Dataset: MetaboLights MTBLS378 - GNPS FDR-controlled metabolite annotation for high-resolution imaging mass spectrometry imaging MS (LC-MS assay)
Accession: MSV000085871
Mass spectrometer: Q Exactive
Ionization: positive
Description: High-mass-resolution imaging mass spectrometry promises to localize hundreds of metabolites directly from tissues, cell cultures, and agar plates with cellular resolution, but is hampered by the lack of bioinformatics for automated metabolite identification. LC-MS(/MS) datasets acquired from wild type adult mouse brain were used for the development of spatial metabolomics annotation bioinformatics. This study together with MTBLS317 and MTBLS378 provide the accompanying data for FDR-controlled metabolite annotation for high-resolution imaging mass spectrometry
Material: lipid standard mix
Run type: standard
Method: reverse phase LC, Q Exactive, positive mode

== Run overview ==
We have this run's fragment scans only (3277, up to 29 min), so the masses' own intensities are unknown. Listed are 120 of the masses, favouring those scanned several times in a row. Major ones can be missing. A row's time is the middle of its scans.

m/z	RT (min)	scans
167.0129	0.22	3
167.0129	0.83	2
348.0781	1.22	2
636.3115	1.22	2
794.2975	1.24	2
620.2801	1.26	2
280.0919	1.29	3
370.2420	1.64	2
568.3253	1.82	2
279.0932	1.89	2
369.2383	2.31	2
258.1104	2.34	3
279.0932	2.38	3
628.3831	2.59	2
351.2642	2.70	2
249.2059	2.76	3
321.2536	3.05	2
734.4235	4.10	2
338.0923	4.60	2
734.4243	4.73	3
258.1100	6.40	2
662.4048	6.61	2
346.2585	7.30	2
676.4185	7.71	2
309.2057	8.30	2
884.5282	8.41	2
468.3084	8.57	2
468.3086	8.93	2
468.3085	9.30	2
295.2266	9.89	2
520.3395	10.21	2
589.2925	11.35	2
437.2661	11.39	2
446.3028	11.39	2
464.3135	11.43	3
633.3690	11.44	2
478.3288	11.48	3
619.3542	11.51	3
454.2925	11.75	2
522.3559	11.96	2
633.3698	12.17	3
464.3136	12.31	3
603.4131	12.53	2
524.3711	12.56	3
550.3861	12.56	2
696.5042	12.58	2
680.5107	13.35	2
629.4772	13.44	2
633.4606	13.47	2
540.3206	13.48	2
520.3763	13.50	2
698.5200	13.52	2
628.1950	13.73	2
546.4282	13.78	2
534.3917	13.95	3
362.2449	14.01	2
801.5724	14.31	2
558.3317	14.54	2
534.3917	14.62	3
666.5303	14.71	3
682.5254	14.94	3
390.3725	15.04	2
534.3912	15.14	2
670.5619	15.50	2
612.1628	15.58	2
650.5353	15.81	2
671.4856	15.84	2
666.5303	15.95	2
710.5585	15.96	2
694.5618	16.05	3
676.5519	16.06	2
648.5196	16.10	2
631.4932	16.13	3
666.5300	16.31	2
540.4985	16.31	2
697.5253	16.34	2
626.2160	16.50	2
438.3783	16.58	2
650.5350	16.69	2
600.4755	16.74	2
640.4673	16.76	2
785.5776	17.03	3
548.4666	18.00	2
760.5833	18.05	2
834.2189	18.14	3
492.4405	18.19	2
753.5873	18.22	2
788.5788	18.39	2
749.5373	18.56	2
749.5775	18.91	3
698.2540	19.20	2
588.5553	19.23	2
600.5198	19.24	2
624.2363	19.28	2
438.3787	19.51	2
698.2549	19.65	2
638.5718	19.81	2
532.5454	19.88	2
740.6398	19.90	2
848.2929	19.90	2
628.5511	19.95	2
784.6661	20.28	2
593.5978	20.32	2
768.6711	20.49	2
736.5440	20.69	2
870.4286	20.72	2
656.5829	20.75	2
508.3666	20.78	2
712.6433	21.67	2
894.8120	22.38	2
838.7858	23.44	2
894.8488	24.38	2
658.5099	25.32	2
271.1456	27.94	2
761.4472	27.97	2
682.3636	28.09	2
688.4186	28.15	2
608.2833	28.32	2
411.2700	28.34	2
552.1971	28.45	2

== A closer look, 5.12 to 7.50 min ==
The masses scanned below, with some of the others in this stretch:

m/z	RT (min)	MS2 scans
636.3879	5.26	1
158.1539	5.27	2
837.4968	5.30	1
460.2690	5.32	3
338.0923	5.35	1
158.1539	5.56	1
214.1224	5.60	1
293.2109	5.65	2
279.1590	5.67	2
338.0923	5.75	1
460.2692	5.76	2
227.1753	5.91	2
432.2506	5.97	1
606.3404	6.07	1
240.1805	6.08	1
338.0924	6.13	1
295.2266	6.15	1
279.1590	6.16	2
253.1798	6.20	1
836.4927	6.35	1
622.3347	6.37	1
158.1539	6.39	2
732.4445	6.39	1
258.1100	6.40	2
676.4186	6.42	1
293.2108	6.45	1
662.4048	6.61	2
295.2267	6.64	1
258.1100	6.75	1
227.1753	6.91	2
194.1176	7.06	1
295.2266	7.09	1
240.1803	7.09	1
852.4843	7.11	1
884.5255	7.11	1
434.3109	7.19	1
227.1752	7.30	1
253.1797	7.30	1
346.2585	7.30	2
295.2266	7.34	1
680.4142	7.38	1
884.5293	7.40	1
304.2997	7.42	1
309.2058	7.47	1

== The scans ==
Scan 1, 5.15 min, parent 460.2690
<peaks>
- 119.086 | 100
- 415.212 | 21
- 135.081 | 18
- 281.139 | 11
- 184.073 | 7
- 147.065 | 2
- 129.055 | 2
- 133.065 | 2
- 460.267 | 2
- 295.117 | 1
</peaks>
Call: Precursor loses C2H7N to 415.212. Candidate ion formulas, none certain: C26H38NO6+ 0.90. Under C26H38NO6+: assigned product ions: 415.212 C24H31O6+, 281.139 C15H21O5+, 135.081 C9H11O+, 119.086 C9H11+. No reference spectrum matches.

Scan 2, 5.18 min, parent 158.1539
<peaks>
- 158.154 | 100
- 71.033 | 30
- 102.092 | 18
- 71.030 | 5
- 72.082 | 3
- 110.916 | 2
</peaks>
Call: Likely formula C9H19NO ([M+H]+, ion C9H20NO+).

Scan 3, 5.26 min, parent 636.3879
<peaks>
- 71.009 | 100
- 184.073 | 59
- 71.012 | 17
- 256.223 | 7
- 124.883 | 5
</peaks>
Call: Ion formula probably C31H59NO10P+. This scan alone may not settle the call. Some main peaks are unassigned, so the spectrum may be mixed.

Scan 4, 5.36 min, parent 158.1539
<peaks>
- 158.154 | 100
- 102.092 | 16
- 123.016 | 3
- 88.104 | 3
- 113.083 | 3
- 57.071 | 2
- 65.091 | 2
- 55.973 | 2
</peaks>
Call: Likely formula C9H19NO ([M+H]+, ion C9H20NO+).
Assigned peaks: 158.154 C9H20NO+ precursor; 102.092 C5H12NO+ (loss of C4H8); 57.071 C4H9+ (loss of C5H11NO)
Chance of each structure for C9H19NO [M+H]+: N,N-dibutylformamide, CCCCN(C=O)CCCC, p=33%; N-tert-butyl-2,2-dimethylpropanamide, CC(C)(C)NC(=O)C(C)(C)C, p=6%; something else, p=61%

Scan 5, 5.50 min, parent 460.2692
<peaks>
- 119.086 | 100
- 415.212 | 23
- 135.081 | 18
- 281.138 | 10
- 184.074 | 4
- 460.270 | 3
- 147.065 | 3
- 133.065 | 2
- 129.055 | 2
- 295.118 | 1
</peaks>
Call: Level 4: C26H38NO6+.
Assigned peaks: 460.270 C26H38NO6+ precursor; 415.212 C24H31O6+ (loss of C2H7N); 281.138 C15H21O5+ (loss of C11H17NO); 135.081 C9H11O+; 119.086 C9H11+

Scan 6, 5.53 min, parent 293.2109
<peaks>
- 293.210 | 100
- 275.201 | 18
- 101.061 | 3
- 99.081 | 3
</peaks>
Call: Likely formula C18H28O3 ([M+H]+, ion C18H29O3+).
Assigned peaks: 293.210 C18H29O3+ precursor; 275.201 C18H27O2+ (loss of H2O); 101.061 C5H9O2+ (loss of C13H20O); 99.081 C6H11O+ (loss of C12H18O2)

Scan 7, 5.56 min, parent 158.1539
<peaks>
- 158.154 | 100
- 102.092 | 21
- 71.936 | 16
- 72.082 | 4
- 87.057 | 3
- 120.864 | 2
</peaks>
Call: Likely formula C9H19NO ([M+H]+, ion C9H20NO+).
Assigned peaks: 158.154 C9H20NO+ precursor; 102.092 C5H12NO+ (loss of C4H8); 72.082 C4H10N+ (loss of C5H10O)

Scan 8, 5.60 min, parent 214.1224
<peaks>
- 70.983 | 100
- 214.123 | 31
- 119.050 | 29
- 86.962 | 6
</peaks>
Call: Ion formula C14H16NO+; adduct and structure open. This scan alone may not settle the call. Some main peaks are unassigned, so the spectrum may be mixed.

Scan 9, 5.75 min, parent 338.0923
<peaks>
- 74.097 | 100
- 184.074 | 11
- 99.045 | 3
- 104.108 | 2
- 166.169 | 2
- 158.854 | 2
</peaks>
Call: By mass alone: 74.097 C4H12N+. Formula: undetermined. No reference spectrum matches.

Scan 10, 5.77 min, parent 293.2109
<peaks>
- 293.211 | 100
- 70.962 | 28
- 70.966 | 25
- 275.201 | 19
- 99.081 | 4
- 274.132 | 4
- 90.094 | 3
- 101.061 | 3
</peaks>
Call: Precursor loses H2O to 275.201. By mass alone: 99.081 C6H11O+. Formula: undetermined. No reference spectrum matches.

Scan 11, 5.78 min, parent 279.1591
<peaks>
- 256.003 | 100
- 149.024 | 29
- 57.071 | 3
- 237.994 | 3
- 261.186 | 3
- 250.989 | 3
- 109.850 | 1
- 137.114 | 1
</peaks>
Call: Ion formula C16H23O4+; adduct and structure open. This scan alone may not settle the call.

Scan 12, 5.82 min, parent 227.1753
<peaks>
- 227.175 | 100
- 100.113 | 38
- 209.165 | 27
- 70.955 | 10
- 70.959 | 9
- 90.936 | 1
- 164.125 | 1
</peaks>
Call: Likely formula C12H22N2O2 ([M+H]+, ion C12H23N2O2+).
Assigned peaks: 227.175 C12H23N2O2+ precursor; 209.165 C12H21N2O+ (loss of H2O); 100.113 C6H14N+ (loss of C6H9NO2)

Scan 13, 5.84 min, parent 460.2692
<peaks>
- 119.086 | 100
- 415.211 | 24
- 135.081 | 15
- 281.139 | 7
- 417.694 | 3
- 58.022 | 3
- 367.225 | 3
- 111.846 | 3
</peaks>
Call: Precursor loses C2H7N to 415.211. Candidate ion formulas, none certain: C26H38NO6+ 0.76. Under C26H38NO6+: assigned ions: 415.211 C24H31O6+, 281.139 C15H21O5+, 135.081 C9H11O+, 119.086 C9H11+. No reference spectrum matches.

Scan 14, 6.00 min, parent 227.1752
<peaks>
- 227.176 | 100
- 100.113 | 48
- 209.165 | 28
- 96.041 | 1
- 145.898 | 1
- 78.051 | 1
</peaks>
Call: Ion formula C12H23N2O2+; adduct and structure open.
Assigned peaks: 227.176 C12H23N2O2+ precursor; 209.165 C12H21N2O+ (loss of H2O); 100.113 C6H14N+ (loss of C6H9NO2)

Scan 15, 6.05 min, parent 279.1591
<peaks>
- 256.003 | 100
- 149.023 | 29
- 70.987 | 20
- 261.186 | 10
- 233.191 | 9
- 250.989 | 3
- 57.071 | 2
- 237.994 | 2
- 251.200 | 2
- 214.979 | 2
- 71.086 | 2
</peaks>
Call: Ion formula C16H23O4+; adduct and structure open. This scan alone may not settle the call. Some main peaks are unassigned, so the spectrum may be mixed.

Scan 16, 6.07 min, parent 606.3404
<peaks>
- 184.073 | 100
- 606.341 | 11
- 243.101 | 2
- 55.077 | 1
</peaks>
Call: Ion formula probably C29H53NO10P+. Likely class: Fatty Acyls.

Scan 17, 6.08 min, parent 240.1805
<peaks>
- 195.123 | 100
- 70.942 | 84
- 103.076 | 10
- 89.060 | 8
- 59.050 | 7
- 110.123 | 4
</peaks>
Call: Tentatively Tetraglyme, COCCOCCOCCOCCOC (C10H22O5, [M+NH4]+).
Assigned peaks: 195.123 C8H19O5+ (loss of C2H7N); 103.076 C5H11O2+; 89.060 C4H9O2+; 59.050 C3H7O+
Chance of each structure for C10H22O5 [M+NH4]+: Tetraglyme, COCCOCCOCCOCCOC, p=62%; something else, p=38%

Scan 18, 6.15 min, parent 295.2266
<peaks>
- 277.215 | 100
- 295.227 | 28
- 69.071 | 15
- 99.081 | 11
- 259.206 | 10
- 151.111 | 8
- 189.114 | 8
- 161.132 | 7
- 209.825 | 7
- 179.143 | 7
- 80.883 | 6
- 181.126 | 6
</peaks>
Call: Ion formula probably C18H31O3+. The call may need more than this one scan.

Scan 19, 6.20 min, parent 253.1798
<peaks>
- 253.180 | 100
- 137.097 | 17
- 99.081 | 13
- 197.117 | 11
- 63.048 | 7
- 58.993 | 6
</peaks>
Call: Ion formula C15H25O3+; adduct and structure open.
Assigned peaks: 253.180 C15H25O3+ precursor; 197.117 C11H17O3+ (loss of C4H8); 137.097 C9H13O+ (loss of C6H12O2); 99.081 C6H11O+ (loss of C9H14O2)

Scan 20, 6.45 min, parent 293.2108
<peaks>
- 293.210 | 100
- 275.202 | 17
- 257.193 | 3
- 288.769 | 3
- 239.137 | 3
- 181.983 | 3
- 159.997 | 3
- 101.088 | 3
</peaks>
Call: Likely formula C18H28O3 ([M+H]+, ion C18H29O3+).

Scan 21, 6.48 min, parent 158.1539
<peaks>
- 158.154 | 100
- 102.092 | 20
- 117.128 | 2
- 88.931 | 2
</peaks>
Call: Likely formula C9H19NO ([M+H]+, ion C9H20NO+).
Assigned peaks: 158.154 C9H20NO+ precursor; 117.128 C7H17O+ (loss of C2H3N); 102.092 C5H12NO+ (loss of C4H8)

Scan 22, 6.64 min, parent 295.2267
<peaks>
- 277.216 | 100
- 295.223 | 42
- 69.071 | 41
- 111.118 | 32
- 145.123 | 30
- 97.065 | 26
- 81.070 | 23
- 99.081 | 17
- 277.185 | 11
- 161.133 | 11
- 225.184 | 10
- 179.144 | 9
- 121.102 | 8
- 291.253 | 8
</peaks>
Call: Ion formula C18H31O3+; adduct and structure open.
Assigned peaks: 277.216 C18H29O2+ (loss of H2O); 179.144 C12H19O+ (loss of C6H12O2); 161.133 C12H17+ (loss of C6H14O3); 145.123 C8H17O2+ (loss of C10H14O); 121.102 C9H13+ (loss of C9H18O3); 111.118 C8H15+ (loss of C10H16O3); 99.081 C6H11O+ (loss of C12H20O2); 97.065 C6H9O+ (loss of C12H22O2); 81.070 C6H9+; 69.071 C5H9+

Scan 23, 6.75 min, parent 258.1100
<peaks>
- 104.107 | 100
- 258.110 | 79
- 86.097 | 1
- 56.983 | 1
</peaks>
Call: Ion formula C8H21NO6P+; adduct and structure open. Likely class: Glycerophospholipids.
Assigned peaks: 258.110 C8H21NO6P+ precursor; 104.107 C5H14NO+ (loss of C3H7O5P)

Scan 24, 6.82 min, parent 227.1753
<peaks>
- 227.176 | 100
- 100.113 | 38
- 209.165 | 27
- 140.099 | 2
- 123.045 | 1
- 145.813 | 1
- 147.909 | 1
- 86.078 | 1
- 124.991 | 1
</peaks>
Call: Ion formula C12H23N2O2+; adduct and structure open.
Assigned peaks: 227.176 C12H23N2O2+ precursor; 209.165 C12H21N2O+ (loss of H2O); 100.113 C6H14N+ (loss of C6H9NO2)

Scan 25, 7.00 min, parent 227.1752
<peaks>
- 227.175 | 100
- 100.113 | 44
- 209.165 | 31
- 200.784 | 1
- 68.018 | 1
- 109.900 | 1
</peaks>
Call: Ion formula C12H23N2O2+; adduct and structure open.
Assigned peaks: 227.175 C12H23N2O2+ precursor; 209.165 C12H21N2O+ (loss of H2O); 100.113 C6H14N+ (loss of C6H9NO2)

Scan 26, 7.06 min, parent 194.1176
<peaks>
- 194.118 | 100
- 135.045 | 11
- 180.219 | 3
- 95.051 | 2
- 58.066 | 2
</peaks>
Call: Ion formula C11H16NO2+; adduct and structure open.
Assigned peaks: 194.118 C11H16NO2+ precursor; 135.045 C8H7O2+ (loss of C3H9N)

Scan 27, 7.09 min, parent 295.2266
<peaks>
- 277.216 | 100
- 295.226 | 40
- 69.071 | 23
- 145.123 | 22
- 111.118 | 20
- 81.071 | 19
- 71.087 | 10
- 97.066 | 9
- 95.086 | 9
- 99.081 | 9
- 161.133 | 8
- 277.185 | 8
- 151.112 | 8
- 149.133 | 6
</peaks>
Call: Ion formula C18H31O3+; adduct and structure open.
Assigned peaks: 295.226 C18H31O3+ precursor; 277.216 C18H29O2+ (loss of H2O); 161.133 C12H17+ (loss of C6H14O3); 151.112 C10H15O+ (loss of C8H16O2); 149.133 C11H17+ (loss of C7H14O3); 145.123 C8H17O2+ (loss of C10H14O); 111.118 C8H15+ (loss of C10H16O3); 99.081 C6H11O+ (loss of C12H20O2); 97.066 C6H9O+ (loss of C12H22O2); 95.086 C7H11+; 81.071 C6H9+; 71.087 C5H11+; 69.071 C5H9+

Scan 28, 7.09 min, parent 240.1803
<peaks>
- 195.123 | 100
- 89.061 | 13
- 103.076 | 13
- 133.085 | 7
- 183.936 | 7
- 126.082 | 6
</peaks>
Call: Likely formula C10H22O5 ([M+NH4]+, ion C10H26NO5+). Likely class: Organooxygen compounds.
Assigned peaks: 195.123 C8H19O5+ (loss of C2H7N); 103.076 C5H11O2+; 89.061 C4H9O2+
Chance of each structure for C10H22O5 [M+NH4]+: 3,6,9,12-Tetraoxatetradecan-1-ol, CCOCCOCCOCCOCCO, p=36%; something else, p=64%

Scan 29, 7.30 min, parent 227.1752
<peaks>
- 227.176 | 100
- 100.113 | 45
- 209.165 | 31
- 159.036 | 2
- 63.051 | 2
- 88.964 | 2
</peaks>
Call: Likely formula C12H22N2O2 ([M+H]+, ion C12H23N2O2+).
Assigned peaks: 227.176 C12H23N2O2+ precursor; 209.165 C12H21N2O+ (loss of H2O); 100.113 C6H14N+ (loss of C6H9NO2)

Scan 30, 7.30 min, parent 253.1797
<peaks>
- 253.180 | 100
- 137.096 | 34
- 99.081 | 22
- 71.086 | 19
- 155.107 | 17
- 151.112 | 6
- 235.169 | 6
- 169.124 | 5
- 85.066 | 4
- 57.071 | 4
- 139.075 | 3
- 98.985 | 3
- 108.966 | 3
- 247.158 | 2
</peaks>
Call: Ion formula C15H25O3+; adduct and structure open.
Assigned peaks: 253.180 C15H25O3+ precursor; 235.169 C15H23O2+ (loss of H2O); 169.124 C10H17O2+ (loss of C5H8O); 155.107 C9H15O2+ (loss of C6H10O); 151.112 C10H15O+ (loss of C5H10O2); 139.075 C8H11O2+ (loss of C7H14O); 137.096 C9H13O+ (loss of C6H12O2); 99.081 C6H11O+ (loss of C9H14O2); 85.066 C5H9O+ (loss of C10H16O2); 71.086 C5H11+ (loss of C10H14O3); 57.071 C4H9+ (loss of C11H16O3)

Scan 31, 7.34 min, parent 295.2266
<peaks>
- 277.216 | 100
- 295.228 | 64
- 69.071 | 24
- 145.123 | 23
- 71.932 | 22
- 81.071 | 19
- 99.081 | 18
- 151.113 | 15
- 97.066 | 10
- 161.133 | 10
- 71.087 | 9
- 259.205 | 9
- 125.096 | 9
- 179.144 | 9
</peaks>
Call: Ion formula C18H31O3+; adduct and structure open.
Assigned peaks: 295.228 C18H31O3+ precursor; 277.216 C18H29O2+ (loss of H2O); 179.144 C12H19O+ (loss of C6H12O2); 161.133 C12H17+ (loss of C6H14O3); 151.113 C10H15O+ (loss of C8H16O2); 145.123 C8H17O2+ (loss of C10H14O); 125.096 C8H13O+ (loss of C10H18O2); 99.081 C6H11O+ (loss of C12H20O2); 97.066 C6H9O+ (loss of C12H22O2); 81.071 C6H9+; 71.087 C5H11+; 69.071 C5H9+

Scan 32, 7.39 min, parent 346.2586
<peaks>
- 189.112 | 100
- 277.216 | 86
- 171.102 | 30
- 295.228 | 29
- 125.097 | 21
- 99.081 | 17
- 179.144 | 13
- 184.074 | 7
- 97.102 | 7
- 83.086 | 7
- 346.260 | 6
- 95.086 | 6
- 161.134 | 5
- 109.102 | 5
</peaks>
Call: Ion formula probably C18H36NO5+.
Assigned peaks: 346.260 C18H36NO5+ precursor; 189.112 C9H17O4+ (loss of C9H19NO); 179.144 C12H19O+; 171.102 C9H15O3+ (loss of C9H21NO2); 125.097 C8H13O+; 109.102 C8H13+; 99.081 C6H11O+; 97.102 C7H13+; 95.086 C7H11+; 83.086 C6H11+

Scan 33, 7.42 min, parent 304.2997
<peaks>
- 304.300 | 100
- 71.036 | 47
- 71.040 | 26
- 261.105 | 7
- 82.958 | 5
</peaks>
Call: Ion formula probably C21H38N+.

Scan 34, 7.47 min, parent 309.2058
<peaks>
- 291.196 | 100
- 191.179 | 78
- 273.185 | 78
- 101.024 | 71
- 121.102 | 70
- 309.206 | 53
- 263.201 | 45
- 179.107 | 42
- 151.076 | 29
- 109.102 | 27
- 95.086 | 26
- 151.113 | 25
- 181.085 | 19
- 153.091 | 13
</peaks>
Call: Ion formula C18H29O4+; adduct and structure open.
Assigned peaks: 309.206 C18H29O4+ precursor; 291.196 C18H27O3+ (loss of H2O); 273.185 C18H25O2+ (loss of 2 H2O); 263.201 C17H27O2+ (loss of CH2O2); 191.179 C14H23+ (loss of C4H6O4); 181.085 C10H13O3+ (loss of C8H16O); 179.107 C11H15O2+ (loss of C7H14O2); 153.091 C9H13O2+ (loss of C9H16O2); 151.113 C10H15O+ (loss of C8H14O3); 151.076 C9H11O2+ (loss of C9H18O2); 121.102 C9H13+ (loss of C9H16O4); 109.102 C8H13+; 101.024 C4H5O3+; 95.086 C7H11+

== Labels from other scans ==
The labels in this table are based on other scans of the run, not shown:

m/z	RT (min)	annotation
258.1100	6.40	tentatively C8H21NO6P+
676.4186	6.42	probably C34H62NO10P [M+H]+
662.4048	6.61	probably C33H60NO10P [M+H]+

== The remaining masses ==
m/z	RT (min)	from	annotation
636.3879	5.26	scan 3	tentatively C31H59NO10P+ (the spectrum may be mixed)
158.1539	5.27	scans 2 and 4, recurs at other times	probably C9H19NO [M+H]+ (perhaps background, or a peak's tail)
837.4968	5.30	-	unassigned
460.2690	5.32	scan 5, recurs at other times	C26H38NO6+ (perhaps background, or a peak's tail)
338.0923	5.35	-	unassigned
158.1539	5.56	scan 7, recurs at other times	probably C9H19NO [M+H]+ (perhaps background, or a peak's tail)
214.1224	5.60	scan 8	probably C14H16NO+ (the spectrum may be mixed)
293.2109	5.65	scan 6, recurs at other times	probably C18H28O3 [M+H]+ (perhaps background, or a peak's tail)
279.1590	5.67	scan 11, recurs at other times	probably C16H23O4+ (perhaps background, or a peak's tail)
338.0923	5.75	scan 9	unassigned
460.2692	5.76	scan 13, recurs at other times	unassigned (perhaps background, or a peak's tail)
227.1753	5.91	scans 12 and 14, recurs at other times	probably C12H22N2O2 [M+H]+ (perhaps background, or a peak's tail)
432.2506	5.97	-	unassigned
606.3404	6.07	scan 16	tentatively C29H53NO10P+
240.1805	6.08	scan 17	tentatively Tetraglyme, C10H22O5 [M+NH4]+, usually a lab contaminant
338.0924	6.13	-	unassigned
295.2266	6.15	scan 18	tentatively C18H31O3+
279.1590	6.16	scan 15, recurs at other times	probably C16H23O4+ (the spectrum may be mixed) (perhaps background, or a peak's tail)
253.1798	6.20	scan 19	C15H25O3+
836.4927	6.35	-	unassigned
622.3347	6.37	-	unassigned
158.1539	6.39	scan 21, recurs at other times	probably C9H19NO [M+H]+ (perhaps background, or a peak's tail)
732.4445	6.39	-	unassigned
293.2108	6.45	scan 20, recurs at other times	probably C18H28O3 [M+H]+ (perhaps background, or a peak's tail)
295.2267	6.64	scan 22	C18H31O3+
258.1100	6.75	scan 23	C8H21NO6P+
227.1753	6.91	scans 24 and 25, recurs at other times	C12H23N2O2+ (perhaps background, or a peak's tail)
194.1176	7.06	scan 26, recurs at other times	C11H16NO2+ (perhaps background, or a peak's tail)
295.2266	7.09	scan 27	C18H31O3+
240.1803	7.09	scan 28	probably C10H22O5 [M+NH4]+
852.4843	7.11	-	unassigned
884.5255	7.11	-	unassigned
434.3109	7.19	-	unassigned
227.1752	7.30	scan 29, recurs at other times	probably C12H22N2O2 [M+H]+ (perhaps background, or a peak's tail)
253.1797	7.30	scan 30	C15H25O3+
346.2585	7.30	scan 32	tentatively C18H36NO5+
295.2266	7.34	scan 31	C18H31O3+
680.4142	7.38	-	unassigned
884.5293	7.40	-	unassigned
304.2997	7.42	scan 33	tentatively C21H38N+
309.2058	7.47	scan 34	C18H29O4+